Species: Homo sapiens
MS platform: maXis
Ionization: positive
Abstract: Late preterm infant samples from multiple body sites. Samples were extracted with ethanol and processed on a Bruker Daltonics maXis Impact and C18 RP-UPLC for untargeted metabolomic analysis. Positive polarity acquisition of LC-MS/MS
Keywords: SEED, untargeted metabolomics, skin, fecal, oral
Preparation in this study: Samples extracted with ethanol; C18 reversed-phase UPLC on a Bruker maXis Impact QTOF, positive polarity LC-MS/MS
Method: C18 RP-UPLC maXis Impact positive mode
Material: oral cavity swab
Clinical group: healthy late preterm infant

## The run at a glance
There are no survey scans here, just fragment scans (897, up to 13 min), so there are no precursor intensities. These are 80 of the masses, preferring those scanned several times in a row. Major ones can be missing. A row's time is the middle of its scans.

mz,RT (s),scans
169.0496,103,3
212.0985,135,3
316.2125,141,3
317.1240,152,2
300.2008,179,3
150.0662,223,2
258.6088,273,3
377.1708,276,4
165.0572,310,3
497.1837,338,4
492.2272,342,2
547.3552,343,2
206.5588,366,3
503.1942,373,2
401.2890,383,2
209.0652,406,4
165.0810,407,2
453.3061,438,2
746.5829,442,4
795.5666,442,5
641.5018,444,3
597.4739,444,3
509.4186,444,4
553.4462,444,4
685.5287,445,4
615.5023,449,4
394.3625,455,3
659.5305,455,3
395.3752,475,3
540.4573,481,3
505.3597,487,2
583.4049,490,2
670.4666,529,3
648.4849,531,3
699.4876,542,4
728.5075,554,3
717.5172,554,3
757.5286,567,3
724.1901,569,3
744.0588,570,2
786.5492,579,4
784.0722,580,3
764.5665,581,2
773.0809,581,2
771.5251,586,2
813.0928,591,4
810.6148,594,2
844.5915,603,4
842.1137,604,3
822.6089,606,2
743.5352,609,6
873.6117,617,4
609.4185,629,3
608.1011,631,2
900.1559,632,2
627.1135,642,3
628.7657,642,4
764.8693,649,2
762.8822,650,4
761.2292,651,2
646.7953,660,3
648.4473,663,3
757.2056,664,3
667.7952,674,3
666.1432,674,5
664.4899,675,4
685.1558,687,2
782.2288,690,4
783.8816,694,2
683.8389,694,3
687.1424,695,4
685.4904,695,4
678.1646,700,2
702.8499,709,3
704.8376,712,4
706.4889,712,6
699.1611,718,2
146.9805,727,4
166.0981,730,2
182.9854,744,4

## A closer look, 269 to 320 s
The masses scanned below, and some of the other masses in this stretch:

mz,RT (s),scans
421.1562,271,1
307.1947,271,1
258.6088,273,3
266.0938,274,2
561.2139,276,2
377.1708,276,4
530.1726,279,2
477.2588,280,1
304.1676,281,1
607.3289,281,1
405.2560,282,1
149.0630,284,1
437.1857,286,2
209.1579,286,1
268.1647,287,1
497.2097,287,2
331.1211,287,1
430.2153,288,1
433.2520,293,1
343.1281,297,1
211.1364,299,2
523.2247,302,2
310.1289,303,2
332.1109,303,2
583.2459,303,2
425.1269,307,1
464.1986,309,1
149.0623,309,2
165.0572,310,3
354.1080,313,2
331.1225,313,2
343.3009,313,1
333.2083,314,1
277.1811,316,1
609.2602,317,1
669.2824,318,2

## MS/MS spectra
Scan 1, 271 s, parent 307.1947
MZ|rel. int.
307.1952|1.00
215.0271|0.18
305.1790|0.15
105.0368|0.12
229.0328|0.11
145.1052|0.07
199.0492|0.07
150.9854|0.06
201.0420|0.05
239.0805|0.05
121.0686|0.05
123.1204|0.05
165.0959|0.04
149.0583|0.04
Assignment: Tentative composition C18H27O4+. A better scan would help confirm this.

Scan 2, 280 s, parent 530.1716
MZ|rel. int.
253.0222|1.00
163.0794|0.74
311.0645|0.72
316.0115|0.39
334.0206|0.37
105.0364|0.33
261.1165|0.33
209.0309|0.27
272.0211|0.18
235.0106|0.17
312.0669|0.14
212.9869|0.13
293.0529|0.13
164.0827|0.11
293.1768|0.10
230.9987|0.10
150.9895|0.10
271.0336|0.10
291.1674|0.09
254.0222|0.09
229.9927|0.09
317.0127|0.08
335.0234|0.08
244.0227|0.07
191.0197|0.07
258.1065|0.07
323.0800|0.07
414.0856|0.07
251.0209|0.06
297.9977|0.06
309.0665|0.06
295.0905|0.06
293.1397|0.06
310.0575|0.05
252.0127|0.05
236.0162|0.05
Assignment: Ranked ion formulas (unconfirmed): C23H32NO11S+ 0.17. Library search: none.

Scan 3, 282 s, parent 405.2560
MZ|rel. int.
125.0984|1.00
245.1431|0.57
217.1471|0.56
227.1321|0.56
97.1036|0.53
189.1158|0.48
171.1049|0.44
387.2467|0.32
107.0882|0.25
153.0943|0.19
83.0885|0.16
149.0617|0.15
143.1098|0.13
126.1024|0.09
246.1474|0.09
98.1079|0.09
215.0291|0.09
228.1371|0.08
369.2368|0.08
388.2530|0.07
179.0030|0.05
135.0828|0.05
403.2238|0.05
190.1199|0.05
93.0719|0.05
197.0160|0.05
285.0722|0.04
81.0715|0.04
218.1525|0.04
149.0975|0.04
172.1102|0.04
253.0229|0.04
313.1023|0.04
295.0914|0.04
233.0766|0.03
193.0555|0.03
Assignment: Mass differences fit H2O to 387.2467. By mass alone: 125.0984 C8H13O+. No confident formula. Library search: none.

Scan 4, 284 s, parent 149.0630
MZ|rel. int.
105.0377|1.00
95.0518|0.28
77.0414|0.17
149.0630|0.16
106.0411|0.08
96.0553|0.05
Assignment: Ranked ion formulas (unconfirmed): C6H13O2S+ 0.31. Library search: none.

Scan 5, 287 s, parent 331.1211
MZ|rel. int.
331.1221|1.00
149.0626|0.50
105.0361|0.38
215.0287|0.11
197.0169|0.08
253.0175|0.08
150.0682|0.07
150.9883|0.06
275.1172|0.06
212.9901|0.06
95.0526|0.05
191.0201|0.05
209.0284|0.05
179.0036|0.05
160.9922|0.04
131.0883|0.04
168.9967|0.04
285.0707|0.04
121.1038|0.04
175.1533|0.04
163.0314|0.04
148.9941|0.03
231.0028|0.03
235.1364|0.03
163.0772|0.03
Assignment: Tentative composition C18H19O6+. A better scan would help confirm this.

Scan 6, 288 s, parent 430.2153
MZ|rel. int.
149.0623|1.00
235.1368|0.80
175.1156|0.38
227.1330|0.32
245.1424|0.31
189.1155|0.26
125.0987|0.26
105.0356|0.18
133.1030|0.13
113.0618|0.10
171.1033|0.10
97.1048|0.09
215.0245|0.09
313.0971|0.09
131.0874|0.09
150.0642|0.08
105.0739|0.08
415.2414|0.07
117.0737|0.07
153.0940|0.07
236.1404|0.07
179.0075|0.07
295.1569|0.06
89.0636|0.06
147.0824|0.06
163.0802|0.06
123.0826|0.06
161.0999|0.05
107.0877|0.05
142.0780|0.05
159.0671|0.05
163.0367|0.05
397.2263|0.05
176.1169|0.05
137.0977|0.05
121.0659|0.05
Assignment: Mass differences fit C8H13NO5 to 227.1330. By mass alone: 123.0826 C8H11O+, 113.0618 C6H9O2+, 107.0877 C8H11+. No confident formula. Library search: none.

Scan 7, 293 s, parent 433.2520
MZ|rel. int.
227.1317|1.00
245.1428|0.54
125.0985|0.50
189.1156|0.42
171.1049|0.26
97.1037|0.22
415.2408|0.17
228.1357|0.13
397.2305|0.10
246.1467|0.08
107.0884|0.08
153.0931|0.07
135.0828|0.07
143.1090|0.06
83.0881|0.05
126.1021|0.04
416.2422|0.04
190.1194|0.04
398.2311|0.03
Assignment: Mass differences fit H2O to 415.2408, 2 H2O to 397.2305. By mass alone: 143.1090 C8H15O2+. No confident formula. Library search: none.

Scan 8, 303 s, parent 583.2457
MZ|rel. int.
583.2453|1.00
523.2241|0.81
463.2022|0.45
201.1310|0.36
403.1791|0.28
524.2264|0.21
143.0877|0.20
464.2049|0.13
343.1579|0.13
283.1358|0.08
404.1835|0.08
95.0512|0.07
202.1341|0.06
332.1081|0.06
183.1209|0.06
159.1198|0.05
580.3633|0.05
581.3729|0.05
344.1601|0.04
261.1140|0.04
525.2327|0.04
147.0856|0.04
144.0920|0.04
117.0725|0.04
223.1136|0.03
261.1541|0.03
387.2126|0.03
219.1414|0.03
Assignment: Tentative composition C28H39O13+. A better scan would help confirm this.
Annotated peaks: m/z 95.0512 C6H7O+; m/z 143.0877 C11H11+; m/z 223.1136 C16H15O+; m/z 261.1140 C15H17O4+; m/z 283.1358 C18H19O3+; m/z 403.1791 C22H27O7+ (C6H12O6 lost); m/z 463.2022 C24H31O9+ (C4H8O4 lost); m/z 523.2241 C26H35O11+ (C2H4O2 lost); m/z 583.2453 C28H39O13+ (precursor)

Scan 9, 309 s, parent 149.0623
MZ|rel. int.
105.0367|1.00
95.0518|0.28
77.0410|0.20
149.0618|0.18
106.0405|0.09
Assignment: Ranked ion formulas (unconfirmed): C6H13O2S+ 0.12. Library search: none.

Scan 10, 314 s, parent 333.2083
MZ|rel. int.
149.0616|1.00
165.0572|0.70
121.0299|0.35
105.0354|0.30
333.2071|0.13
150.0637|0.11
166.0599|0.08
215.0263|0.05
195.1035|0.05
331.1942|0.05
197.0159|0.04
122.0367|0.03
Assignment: Tentative composition C20H29O4+. A better scan would help confirm this.
Annotated peaks: m/z 105.0354 C7H5O+; m/z 121.0299 C7H5O2+; m/z 149.0616 C9H9O2+ (C11H20O2 lost); m/z 195.1035 C11H15O3+ (C9H14O lost); m/z 333.2071 C20H29O4+ (precursor)

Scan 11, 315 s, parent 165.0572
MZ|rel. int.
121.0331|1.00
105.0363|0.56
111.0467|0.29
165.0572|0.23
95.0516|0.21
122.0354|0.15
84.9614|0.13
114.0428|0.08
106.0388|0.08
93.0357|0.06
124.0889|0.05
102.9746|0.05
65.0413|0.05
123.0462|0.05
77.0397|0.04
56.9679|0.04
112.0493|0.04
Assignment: Mass differences fit C2H4O2 to 105.0363. Ranked ion formulas (unconfirmed): C6H13O3S+ 0.10. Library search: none.

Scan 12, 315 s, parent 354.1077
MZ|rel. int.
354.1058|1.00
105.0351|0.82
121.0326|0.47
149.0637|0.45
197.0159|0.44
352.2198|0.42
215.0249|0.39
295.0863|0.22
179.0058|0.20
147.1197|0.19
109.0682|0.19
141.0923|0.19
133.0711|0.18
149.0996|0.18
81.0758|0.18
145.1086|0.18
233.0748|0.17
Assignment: Ranked ion formulas (unconfirmed): C16H18F2N3O2S+ 0.88. The first would be C16H17F2N3O2S as [M+H]+. Under C16H18F2N3O2S+: assigned product ions: 197.0159 C8H3F2N2O2+, 149.0637 C6H13O2S+, 141.0923 C8H13O2+, 121.0326 C4H9O2S+, 109.0682 C4H10FO2+. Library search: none.

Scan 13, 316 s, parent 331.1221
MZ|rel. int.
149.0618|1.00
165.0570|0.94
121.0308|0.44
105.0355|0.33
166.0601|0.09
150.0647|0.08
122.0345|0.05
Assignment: Likely formula C18H18O6 ([M+H]+, ion C18H19O6+). Likely class: Benzene and substituted derivatives. A better scan would help confirm this.
Possible structures for C18H18O6 [M+H]+ (probability): O=C(OCCOCCOC(=O)c1ccc(O)cc1)c1ccccc1 (in silico) 0.14; O=C(OCCOCCOC(=O)c1ccccc1O)c1ccccc1 (in silico) 0.05; other 0.81
Annotated peaks: m/z 105.0355 C7H5O+; m/z 149.0618 C9H9O2+ (C9H10O4 lost); m/z 165.0570 C9H9O3+ (C9H10O3 lost)

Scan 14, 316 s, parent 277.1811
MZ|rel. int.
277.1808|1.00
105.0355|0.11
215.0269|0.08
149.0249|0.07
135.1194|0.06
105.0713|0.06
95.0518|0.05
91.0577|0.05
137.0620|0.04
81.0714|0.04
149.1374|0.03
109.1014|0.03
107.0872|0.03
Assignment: Tentative composition C17H25O3+.
Annotated peaks: m/z 81.0714 C6H9+ (C11H16O3 lost); m/z 105.0355 C7H5O+ (C10H20O2 lost); m/z 105.0713 C8H9+ (C9H16O3 lost); m/z 107.0872 C8H11+ (C9H14O3 lost); m/z 109.1014 C8H13+ (C9H12O3 lost); m/z 137.0620 C8H9O2+ (C9H16O lost); m/z 149.0249 C8H5O3+ (C9H20 lost); m/z 277.1808 C17H25O3+ (precursor)

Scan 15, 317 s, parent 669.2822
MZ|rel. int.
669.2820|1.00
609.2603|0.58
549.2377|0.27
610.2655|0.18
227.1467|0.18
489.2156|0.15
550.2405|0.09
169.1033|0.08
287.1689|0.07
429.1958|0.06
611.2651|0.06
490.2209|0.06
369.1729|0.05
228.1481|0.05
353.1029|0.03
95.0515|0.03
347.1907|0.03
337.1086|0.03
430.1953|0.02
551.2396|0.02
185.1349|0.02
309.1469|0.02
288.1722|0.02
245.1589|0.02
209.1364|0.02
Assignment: Tentative composition C30H46NaO15+. A better scan would help confirm this.
Annotated peaks: m/z 169.1033 C13H13+; m/z 429.1958 C17H33O12+; m/z 669.2820 C30H46NaO15+ (precursor)

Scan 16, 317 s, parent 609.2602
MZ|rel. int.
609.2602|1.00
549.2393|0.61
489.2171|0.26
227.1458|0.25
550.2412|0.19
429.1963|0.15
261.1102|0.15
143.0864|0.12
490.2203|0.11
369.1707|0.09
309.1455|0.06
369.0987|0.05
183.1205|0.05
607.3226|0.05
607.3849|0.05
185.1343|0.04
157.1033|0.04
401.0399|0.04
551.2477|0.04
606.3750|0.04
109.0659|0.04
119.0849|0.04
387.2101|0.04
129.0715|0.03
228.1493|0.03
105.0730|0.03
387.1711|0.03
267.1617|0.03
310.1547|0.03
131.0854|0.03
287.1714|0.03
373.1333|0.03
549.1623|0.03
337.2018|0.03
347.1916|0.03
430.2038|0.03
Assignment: Likely formula C28H42O13 ([M+Na]+, ion C28H42NaO13+). A better scan would help confirm this.
Annotated peaks: m/z 109.0659 C7H9O+; m/z 129.0715 C10H9+; m/z 143.0864 C11H11+; m/z 157.1033 C12H13+; m/z 185.1343 C14H17+; m/z 227.1458 C16H19O+; m/z 267.1617 C15H23O4+; m/z 309.1455 C18H22NaO3+; m/z 369.0987 C11H22NaO12+; m/z 369.1707 C20H26NaO5+; m/z 373.1333 C13H25O12+; m/z 429.1963 C17H33O12+ (C11H9NaO lost); m/z 489.2171 C26H33O9+; m/z 549.2393 C28H37O11+; m/z 609.2602 C28H42NaO13+ (precursor)

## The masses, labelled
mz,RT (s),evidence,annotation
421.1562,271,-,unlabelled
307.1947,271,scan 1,tentatively C18H27O4+
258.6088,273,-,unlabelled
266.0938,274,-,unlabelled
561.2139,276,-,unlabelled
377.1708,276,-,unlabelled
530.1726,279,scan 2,unlabelled
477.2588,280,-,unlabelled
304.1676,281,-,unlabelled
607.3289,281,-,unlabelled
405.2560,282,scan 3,unlabelled
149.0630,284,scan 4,unlabelled
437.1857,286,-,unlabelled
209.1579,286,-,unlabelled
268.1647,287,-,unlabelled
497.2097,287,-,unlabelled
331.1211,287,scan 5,tentatively C18H19O6+
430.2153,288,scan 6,unlabelled
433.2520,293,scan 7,unlabelled
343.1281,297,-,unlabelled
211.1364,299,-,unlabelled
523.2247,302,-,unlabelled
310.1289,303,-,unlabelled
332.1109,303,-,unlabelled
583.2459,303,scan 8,tentatively C28H39O13+
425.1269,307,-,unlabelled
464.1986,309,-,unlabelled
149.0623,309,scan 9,unlabelled
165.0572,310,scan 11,unlabelled
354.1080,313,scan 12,unlabelled
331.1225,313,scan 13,probably C18H18O6 [M+H]+
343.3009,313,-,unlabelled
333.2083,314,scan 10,tentatively C20H29O4+
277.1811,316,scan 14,tentatively C17H25O3+
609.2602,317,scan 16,probably C28H42O13 [M+Na]+
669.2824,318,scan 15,tentatively C30H46NaO15+